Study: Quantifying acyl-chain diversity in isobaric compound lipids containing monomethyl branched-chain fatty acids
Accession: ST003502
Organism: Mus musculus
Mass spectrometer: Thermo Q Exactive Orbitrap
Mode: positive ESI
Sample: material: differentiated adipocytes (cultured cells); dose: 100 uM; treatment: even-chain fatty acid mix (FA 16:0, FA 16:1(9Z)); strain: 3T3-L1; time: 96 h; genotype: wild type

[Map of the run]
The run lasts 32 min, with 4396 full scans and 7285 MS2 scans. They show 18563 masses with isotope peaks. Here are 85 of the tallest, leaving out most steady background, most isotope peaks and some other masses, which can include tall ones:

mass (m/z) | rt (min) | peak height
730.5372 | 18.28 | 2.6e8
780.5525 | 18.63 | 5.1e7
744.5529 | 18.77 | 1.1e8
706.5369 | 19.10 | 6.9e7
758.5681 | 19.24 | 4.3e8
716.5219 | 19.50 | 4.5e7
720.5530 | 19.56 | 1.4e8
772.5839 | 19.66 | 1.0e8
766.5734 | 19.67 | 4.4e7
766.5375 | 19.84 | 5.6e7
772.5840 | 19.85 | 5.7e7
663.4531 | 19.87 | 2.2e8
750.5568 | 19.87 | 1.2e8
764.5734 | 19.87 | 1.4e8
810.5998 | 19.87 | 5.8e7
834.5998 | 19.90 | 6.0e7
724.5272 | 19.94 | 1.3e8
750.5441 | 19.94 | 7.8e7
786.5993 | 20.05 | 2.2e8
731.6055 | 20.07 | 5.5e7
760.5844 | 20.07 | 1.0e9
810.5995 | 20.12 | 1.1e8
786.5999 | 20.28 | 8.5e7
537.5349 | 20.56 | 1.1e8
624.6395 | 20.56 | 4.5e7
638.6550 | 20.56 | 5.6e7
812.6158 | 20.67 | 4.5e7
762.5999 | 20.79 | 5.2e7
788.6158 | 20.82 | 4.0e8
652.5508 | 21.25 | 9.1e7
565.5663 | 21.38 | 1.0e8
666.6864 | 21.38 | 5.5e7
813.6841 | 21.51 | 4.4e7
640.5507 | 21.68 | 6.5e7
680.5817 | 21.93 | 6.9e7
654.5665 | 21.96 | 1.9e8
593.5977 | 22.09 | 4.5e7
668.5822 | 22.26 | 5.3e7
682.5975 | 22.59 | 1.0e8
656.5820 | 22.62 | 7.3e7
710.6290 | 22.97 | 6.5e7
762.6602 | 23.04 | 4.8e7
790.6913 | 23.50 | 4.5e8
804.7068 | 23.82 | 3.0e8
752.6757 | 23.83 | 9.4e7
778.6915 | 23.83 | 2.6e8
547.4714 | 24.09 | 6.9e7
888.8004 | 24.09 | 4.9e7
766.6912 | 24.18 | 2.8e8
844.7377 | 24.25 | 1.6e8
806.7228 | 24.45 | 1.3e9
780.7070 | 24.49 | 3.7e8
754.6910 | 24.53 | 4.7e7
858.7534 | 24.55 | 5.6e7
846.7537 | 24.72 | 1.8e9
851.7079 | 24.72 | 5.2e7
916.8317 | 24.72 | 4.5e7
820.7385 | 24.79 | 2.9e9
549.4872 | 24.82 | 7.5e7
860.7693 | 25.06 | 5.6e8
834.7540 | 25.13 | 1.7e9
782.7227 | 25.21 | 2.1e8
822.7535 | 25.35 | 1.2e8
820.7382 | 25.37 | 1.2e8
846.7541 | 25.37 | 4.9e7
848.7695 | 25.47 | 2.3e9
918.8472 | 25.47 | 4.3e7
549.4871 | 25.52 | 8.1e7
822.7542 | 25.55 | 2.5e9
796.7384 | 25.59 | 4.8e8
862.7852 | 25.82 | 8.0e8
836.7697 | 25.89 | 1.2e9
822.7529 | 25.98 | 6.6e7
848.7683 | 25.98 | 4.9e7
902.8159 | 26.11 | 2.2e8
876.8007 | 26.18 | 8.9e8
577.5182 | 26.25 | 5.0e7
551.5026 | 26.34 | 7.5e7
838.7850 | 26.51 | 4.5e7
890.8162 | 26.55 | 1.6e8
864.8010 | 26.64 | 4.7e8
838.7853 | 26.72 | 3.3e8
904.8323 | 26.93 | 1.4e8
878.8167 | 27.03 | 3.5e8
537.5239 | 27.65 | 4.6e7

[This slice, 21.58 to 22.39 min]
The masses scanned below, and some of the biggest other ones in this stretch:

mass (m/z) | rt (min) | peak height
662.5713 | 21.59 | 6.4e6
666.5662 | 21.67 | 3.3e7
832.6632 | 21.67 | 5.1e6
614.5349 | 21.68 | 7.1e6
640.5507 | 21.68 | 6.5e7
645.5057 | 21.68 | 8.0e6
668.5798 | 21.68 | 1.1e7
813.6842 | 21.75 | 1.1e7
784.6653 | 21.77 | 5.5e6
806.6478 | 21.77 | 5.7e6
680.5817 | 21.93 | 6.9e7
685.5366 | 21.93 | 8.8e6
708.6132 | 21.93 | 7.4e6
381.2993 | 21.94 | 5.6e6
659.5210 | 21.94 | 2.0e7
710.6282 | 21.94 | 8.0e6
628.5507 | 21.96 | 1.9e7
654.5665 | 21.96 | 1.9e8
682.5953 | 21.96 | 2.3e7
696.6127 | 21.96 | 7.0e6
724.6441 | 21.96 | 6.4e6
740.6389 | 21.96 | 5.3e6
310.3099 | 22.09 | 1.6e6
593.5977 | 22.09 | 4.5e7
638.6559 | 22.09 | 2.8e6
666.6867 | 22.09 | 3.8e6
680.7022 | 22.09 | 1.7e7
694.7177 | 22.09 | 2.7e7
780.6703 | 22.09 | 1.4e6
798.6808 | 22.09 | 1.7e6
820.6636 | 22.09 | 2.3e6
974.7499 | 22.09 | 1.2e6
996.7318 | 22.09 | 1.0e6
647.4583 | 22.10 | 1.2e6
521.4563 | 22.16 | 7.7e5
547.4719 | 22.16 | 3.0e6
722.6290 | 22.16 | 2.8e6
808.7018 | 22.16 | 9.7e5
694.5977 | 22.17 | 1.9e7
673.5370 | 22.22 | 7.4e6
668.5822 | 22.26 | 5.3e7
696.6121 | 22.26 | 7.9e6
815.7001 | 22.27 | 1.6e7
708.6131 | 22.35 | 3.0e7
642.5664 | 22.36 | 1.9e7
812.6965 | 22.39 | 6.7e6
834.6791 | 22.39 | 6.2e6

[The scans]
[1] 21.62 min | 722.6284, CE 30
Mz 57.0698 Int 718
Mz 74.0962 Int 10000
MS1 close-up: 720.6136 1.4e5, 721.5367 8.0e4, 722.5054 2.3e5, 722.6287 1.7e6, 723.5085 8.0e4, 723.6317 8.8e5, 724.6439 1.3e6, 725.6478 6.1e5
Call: Best ion formula, uncertain: C44H84NO6+. This ion alone may not settle the call. Confidence 0.63.
Assigned peaks: m/z 74.0962 C4H12N+ | m/z 57.0698 C4H9+

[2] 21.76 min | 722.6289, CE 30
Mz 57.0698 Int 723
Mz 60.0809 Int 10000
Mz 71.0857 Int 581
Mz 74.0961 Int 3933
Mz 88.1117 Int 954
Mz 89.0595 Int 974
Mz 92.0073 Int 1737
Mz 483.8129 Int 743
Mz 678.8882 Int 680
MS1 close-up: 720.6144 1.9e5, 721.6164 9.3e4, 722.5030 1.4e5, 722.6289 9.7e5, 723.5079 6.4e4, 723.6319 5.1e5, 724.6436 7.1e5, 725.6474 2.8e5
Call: Best ion formula, uncertain: C44H84NO6+. This ion alone may not settle the call. Confidence 0.58.
Assigned peaks: m/z 88.1117 C5H14N+ | m/z 74.0961 C4H12N+ | m/z 71.0857 C5H11+ | m/z 60.0809 C3H10N+ | m/z 57.0698 C4H9+

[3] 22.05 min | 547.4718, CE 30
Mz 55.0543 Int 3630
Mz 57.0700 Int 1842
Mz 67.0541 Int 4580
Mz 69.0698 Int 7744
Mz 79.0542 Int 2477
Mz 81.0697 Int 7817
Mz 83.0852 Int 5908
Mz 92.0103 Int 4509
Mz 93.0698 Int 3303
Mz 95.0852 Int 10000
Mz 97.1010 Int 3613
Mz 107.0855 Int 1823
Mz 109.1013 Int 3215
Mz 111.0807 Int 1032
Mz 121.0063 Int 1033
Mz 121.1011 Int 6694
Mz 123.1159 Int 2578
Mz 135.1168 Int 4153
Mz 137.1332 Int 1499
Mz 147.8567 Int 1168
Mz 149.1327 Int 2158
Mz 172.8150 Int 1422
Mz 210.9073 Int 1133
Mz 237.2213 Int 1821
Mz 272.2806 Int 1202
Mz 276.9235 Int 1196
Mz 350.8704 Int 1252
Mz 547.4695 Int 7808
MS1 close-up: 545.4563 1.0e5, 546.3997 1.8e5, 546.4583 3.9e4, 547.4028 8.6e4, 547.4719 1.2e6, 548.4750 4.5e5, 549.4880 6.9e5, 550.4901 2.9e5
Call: Ion formula C35H63O4+; adduct and structure open. Confidence 0.99. Class: Glycerolipids.
Assigned peaks: m/z 547.4695 precursor | m/z 237.2213 C16H29O+ | m/z 149.1327 C11H17+ | m/z 135.1168 C10H15+ | m/z 123.1159 C9H15+ | m/z 121.1011 C9H13+ | m/z 111.0807 C7H11O+ | m/z 109.1013 C8H13+ | m/z 107.0855 C8H11+ | m/z 97.1010 C7H13+ | m/z 95.0852 C7H11+ | m/z 93.0698 C7H9+ | m/z 83.0852 C6H11+ | m/z 81.0697 C6H9+ | m/z 79.0542 C6H7+ | m/z 69.0698 C5H9+ | m/z 67.0541 C5H7+ | m/z 57.0700 C4H9+ | m/z 55.0543 C4H7+

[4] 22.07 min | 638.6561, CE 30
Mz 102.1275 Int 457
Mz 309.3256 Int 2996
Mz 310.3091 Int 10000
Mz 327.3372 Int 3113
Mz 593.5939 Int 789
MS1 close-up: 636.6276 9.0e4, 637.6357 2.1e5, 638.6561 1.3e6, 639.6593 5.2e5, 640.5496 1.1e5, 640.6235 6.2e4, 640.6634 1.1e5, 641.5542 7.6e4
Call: Ranked ion formulas (unconfirmed): C40H84N3O2+ 0.40. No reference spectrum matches.

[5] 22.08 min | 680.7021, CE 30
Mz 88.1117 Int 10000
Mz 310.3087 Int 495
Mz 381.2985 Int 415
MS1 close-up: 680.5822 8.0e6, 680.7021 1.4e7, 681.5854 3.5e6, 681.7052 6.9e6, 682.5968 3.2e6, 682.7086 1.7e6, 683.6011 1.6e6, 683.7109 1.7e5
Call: Small ions: 88.1117 C5H14N+. Ranked ion formulas (unconfirmed): C43H90N3O2+ 0.27. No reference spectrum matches.

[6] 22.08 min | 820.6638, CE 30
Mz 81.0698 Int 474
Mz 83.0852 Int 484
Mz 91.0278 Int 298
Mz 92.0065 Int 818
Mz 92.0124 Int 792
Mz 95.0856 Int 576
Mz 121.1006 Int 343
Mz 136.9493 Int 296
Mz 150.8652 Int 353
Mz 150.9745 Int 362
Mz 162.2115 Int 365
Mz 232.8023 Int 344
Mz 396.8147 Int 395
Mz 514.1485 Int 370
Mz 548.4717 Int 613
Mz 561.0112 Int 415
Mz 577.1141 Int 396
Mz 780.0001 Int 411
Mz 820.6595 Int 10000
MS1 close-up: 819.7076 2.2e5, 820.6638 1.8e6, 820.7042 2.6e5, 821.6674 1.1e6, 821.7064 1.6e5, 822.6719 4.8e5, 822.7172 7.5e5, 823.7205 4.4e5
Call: Best ion formula, uncertain: C47H91NNaO8+. This ion alone may not settle the call.

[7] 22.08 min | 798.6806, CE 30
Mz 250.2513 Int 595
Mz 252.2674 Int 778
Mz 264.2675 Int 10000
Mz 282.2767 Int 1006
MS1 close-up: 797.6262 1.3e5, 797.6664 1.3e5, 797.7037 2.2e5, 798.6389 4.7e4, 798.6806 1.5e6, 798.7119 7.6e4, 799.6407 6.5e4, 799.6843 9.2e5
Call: HexCer 18:1;O2/23:0, C47H91NO8, [M+H]+; hexosylceramide by its class-specific fragments. Double-bond positions are not determined.
Assigned peaks: m/z 264.2675 C18H34N+ | m/z 252.2674 C17H34N+ | m/z 250.2513 C17H32N+

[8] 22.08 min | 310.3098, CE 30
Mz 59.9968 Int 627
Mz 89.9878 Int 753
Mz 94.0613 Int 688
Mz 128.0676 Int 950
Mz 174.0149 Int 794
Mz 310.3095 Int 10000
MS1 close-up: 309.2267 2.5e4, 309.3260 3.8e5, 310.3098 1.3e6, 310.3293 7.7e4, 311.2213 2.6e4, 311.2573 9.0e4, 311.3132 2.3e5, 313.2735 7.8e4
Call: Ion formula C20H40NO+; adduct and structure open. May be an in-source fragment.

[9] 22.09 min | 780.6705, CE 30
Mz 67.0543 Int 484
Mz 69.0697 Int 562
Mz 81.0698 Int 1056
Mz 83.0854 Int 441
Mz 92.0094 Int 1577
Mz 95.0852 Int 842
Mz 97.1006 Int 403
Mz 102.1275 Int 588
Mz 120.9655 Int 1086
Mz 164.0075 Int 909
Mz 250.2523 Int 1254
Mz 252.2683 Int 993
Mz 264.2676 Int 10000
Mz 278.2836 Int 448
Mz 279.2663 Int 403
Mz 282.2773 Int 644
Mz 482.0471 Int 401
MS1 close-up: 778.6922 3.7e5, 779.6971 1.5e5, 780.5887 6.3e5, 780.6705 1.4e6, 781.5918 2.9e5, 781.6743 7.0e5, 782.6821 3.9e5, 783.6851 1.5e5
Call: [M+H-H2O]+ of HexCer 41:1;O2, C47H91NO8. Confidence 0.93.
Assigned peaks: m/z 278.2836 C19H36N+ | m/z 264.2676 C18H34N+ | m/z 252.2683 C17H34N+ | m/z 250.2523 C17H32N+ | m/z 102.1275 C6H16N+ | m/z 97.1006 C7H13+ | m/z 95.0852 C7H11+ | m/z 83.0854 C6H11+ | m/z 81.0698 C6H9+ | m/z 69.0697 C5H9+ | m/z 67.0543 C5H7+

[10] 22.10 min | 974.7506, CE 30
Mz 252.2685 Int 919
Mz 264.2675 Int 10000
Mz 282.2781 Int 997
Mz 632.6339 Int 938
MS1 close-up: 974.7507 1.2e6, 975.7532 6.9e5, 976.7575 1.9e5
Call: C54H104NO13+; most likely C54H103NO13 as [M+H]+. No structure assigned. Confidence 1.00. Class: Sphingolipids.
Assigned peaks: m/z 632.6339 C42H82NO2+ | m/z 282.2781 C18H36NO+ | m/z 264.2675 C18H34N+ | m/z 252.2685 C17H34N+

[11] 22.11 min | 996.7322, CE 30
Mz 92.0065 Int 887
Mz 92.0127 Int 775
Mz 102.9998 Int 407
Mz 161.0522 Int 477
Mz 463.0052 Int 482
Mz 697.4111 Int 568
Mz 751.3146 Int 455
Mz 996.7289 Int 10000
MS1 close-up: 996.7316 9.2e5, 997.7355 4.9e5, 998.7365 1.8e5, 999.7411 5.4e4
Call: Appears at about the same time as scan 10, and the two masses fit one molecule, C54H103NO13, as [M+H]+ there and [M+Na]+ here. That would make the ion C54H103NNaO13+.

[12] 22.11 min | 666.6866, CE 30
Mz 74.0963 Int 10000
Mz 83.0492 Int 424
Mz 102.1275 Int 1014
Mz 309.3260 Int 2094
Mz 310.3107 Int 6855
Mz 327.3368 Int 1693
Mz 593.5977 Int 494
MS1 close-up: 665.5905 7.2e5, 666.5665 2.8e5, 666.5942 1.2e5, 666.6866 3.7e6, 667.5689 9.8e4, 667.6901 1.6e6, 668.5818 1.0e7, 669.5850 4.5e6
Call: Ranked ion formulas (unconfirmed): C42H88N3O2+ 0.60. Under C42H88N3O2+: peaks explained: 593.5977 C38H77N2O2+, 327.3368 C20H43N2O+, 310.3107 C20H40NO+, 309.3260 C20H41N2+, 102.1275 C6H16N+, 83.0492 C5H7O+, 74.0963 C4H12N+. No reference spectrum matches.

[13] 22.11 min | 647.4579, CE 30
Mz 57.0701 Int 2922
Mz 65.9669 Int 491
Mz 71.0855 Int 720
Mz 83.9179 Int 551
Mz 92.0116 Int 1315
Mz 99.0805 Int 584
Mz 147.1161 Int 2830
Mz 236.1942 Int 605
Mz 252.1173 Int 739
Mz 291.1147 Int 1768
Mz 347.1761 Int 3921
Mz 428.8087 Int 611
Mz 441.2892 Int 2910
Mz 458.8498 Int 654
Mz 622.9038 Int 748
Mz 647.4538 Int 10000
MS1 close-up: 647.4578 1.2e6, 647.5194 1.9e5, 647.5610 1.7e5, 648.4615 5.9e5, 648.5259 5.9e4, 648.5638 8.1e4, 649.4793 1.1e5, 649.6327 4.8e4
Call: C42H64O3P+; most likely C42H63O3P as [M+H]+. No structure assigned. Confidence 0.94. Class: Benzene and substituted derivatives.
Assigned peaks: m/z 647.4538 precursor | m/z 347.1761 C20H28O3P+ | m/z 291.1147 C16H20O3P+ | m/z 147.1161 C11H15+ | m/z 71.0855 C5H11+ | m/z 57.0701 C4H9+

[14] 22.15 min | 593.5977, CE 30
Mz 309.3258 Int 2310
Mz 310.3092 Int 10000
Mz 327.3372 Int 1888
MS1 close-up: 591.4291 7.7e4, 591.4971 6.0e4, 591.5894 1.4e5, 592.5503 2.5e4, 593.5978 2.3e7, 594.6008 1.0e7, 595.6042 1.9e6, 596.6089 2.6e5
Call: [M+H]+ of C38H76N2O2; probably CCCCCCCCCCCCCCCCCC(=O)NCCNC(=O)CCCCCCCCCCCCCCCCC or a near isomer. Confidence 0.75. Class: Fatty Acyls.
Assigned peaks: m/z 327.3372 C20H43N2O+ | m/z 310.3092 C20H40NO+ | m/z 309.3258 C20H41N2+

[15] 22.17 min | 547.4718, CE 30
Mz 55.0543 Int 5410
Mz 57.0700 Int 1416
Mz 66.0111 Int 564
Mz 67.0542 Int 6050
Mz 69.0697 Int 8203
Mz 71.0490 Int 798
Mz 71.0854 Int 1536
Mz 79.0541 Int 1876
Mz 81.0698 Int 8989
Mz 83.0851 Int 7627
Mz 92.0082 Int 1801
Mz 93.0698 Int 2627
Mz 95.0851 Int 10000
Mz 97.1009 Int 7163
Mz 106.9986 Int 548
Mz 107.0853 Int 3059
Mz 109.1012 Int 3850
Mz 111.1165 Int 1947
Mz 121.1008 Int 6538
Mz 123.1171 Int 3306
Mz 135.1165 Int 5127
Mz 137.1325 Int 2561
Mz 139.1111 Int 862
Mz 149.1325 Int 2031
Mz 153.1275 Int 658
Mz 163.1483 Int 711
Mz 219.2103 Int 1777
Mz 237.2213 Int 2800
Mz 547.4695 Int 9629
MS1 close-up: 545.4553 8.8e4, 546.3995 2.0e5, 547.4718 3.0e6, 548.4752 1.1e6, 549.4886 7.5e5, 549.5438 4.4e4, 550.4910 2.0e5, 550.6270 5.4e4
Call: Ion formula C35H63O4+; adduct and structure open. Confidence 0.99. Class: Glycerolipids.
Assigned peaks: m/z 547.4695 precursor | m/z 237.2213 C16H29O+ | m/z 219.2103 C16H27+ | m/z 163.1483 C12H19+ | m/z 153.1275 C10H17O+ | m/z 149.1325 C11H17+ | m/z 139.1111 C9H15O+ | m/z 137.1325 C10H17+ | m/z 135.1165 C10H15+ | m/z 123.1171 C9H15+ | m/z 121.1008 C9H13+ | m/z 111.1165 C8H15+ | m/z 109.1012 C8H13+ | m/z 107.0853 C8H11+ | m/z 97.1009 C7H13+ | m/z 95.0851 C7H11+ | m/z 93.0698 C7H9+ | m/z 83.0851 C6H11+ | m/z 81.0698 C6H9+ | m/z 79.0541 C6H7+ | m/z 71.0854 C5H11+ | m/z 71.0490 C4H7O+ | m/z 69.0697 C5H9+ | m/z 67.0542 C5H7+ | m/z 57.0700 C4H9+ | m/z 55.0543 C4H7+

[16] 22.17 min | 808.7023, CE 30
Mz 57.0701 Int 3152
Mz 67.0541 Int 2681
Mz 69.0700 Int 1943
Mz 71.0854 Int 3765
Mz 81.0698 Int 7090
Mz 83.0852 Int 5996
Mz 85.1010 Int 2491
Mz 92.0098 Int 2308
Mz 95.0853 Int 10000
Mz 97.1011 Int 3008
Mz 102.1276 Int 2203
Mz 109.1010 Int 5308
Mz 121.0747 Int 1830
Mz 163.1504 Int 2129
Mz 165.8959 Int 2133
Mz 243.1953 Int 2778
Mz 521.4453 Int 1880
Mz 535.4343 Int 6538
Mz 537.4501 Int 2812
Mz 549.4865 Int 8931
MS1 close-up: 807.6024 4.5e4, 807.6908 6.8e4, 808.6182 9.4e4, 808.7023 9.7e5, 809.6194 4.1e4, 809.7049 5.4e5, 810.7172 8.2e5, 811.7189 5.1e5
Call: Best ion formula, uncertain: C49H94NO7+. Confidence 0.51.
Assigned peaks: m/z 549.4865 C35H65O4+ | m/z 537.4501 C33H61O5+ | m/z 535.4343 C33H59O5+ | m/z 243.1953 C14H27O3+ | m/z 109.1010 C8H13+ | m/z 102.1276 C6H16N+ | m/z 97.1011 C7H13+ | m/z 95.0853 C7H11+ | m/z 85.1010 C6H13+ | m/z 83.0852 C6H11+ | m/z 81.0698 C6H9+ | m/z 71.0854 C5H11+ | m/z 69.0700 C5H9+ | m/z 67.0541 C5H7+ | m/z 57.0701 C4H9+

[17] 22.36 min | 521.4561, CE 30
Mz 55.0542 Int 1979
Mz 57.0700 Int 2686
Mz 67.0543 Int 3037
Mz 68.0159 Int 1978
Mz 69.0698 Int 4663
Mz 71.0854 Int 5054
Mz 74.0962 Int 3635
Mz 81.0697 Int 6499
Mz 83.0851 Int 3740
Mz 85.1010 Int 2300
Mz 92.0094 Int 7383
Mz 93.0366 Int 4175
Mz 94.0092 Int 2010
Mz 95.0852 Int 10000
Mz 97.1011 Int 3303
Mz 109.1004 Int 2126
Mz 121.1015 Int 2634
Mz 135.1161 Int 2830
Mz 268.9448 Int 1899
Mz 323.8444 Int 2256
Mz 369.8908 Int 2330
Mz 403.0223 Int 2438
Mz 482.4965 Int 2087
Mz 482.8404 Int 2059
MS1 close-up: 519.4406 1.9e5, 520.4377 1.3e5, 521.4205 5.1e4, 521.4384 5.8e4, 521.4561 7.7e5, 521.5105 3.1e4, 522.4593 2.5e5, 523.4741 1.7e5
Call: Small ions: 135.1161 C10H15+, 109.1004 C8H13+, 97.1011 C7H13+, 95.0852 C7H11+, 85.1010 C6H13+, 83.0851 C6H11+, 81.0697 C6H9+, 74.0962 C4H12N+, 71.0854 C5H11+, 69.0698 C5H9+, 67.0543 C5H7+, 57.0700 C4H9+, 55.0542 C4H7+. Formula: undetermined. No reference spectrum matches.

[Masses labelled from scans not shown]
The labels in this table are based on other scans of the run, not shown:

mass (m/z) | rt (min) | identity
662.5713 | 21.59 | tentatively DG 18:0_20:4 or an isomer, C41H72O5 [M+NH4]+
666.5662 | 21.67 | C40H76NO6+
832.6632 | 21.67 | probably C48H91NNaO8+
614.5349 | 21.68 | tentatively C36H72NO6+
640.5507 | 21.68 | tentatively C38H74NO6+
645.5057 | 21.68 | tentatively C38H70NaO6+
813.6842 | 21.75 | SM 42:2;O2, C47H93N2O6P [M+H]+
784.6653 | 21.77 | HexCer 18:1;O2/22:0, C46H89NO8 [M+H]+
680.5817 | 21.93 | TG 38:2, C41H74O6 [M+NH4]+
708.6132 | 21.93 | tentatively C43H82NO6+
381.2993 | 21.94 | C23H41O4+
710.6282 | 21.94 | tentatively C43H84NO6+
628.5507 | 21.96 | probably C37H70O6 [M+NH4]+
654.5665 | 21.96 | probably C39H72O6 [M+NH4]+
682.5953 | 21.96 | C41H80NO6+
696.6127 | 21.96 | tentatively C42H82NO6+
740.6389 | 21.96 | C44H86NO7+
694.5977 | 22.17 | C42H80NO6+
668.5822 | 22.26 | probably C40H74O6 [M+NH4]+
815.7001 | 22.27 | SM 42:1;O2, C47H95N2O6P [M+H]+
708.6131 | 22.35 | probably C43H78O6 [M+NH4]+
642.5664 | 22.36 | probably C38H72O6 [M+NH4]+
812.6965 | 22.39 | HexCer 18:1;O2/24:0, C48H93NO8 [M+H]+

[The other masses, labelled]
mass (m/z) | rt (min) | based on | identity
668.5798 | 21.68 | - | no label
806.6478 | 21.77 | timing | probably [M+Na]+ of the molecule that gives 784.6653 (HexCer 18:1;O2/22:0)
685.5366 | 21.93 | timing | probably [M+Na]+ of the molecule that gives 680.5817 (TG 38:2)
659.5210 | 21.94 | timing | probably [M+Na]+ of the molecule that gives 654.5665 (C39H72O6)
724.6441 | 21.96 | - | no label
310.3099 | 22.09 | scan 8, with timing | C20H40NO+, probably an in-source fragment of the molecule that gives 593.5977 (C38H76N2O2), usually a lab contaminant
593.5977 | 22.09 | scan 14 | likely CCCCCCCCCCCCCCCCCC(=O)NCCNC(=O)CCCCCCCCCCCCCCCCC or an isomer, C38H76N2O2 [M+H]+, usually a lab contaminant
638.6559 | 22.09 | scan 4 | no label
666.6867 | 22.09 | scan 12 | no label
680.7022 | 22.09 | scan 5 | no label
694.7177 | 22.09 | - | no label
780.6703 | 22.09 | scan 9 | HexCer 41:1;O2, C47H91NO8 [M+H-H2O]+
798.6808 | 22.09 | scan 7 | HexCer 18:1;O2/23:0, C47H91NO8 [M+H]+
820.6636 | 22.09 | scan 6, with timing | probably [M+Na]+ of the molecule that gives 798.6808 (HexCer 18:1;O2/23:0)
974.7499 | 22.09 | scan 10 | probably C54H103NO13 [M+H]+
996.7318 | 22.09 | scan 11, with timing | probably [M+Na]+ of the molecule that gives 974.7499 (C54H103NO13)
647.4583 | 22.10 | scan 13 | probably C42H63O3P [M+H]+
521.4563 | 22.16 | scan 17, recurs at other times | no label (perhaps background, or a peak's tail)
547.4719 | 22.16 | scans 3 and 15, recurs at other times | C35H63O4+ (perhaps background, or a peak's tail)
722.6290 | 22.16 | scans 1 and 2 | tentatively C44H84NO6+
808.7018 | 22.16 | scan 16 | tentatively C49H94NO7+
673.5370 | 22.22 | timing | probably [M+Na]+ of the molecule that gives 668.5822 (C40H74O6)
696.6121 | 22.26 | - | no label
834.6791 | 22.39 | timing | probably [M+Na]+ of the molecule that gives 812.6965 (HexCer 18:1;O2/24:0)

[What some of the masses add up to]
- At 21.77 min, 2 masses probably come from one molecule, HexCer 18:1;O2/22:0 (C46H89NO8): 784.6653 [M+H]+ and 806.6478 [M+Na]+.
- At 21.93 min, 2 masses probably come from one molecule, TG 38:2 (C41H74O6): 680.5817 [M+NH4]+ and 685.5366 [M+Na]+.
- At 21.96 min, 2 masses probably come from one molecule, C39H72O6: 654.5665 [M+NH4]+ and 659.5210 [M+Na]+.
- At 22.09 min, 2 masses probably come from one molecule, likely CCCCCCCCCCCCCCCCCC(=O)NCCNC(=O)CCCCCCCCCCCCCCCCC or an isomer (C38H76N2O2), usually a lab contaminant: 593.5977 [M+H]+ and 310.3099 fragment.
- At 22.09 min, 2 masses probably come from one molecule, HexCer 18:1;O2/23:0 (C47H91NO8): 798.6808 [M+H]+ and 820.6636 [M+Na]+.
- At 22.09 min, 2 masses probably come from one molecule, C54H103NO13: 974.7499 [M+H]+ and 996.7318 [M+Na]+.
- At 22.26 min, 2 masses probably come from one molecule, C40H74O6: 668.5822 [M+NH4]+ and 673.5370 [M+Na]+.
- At 22.39 min, 2 masses probably come from one molecule, HexCer 18:1;O2/24:0 (C48H93NO8): 812.6965 [M+H]+ and 834.6791 [M+Na]+.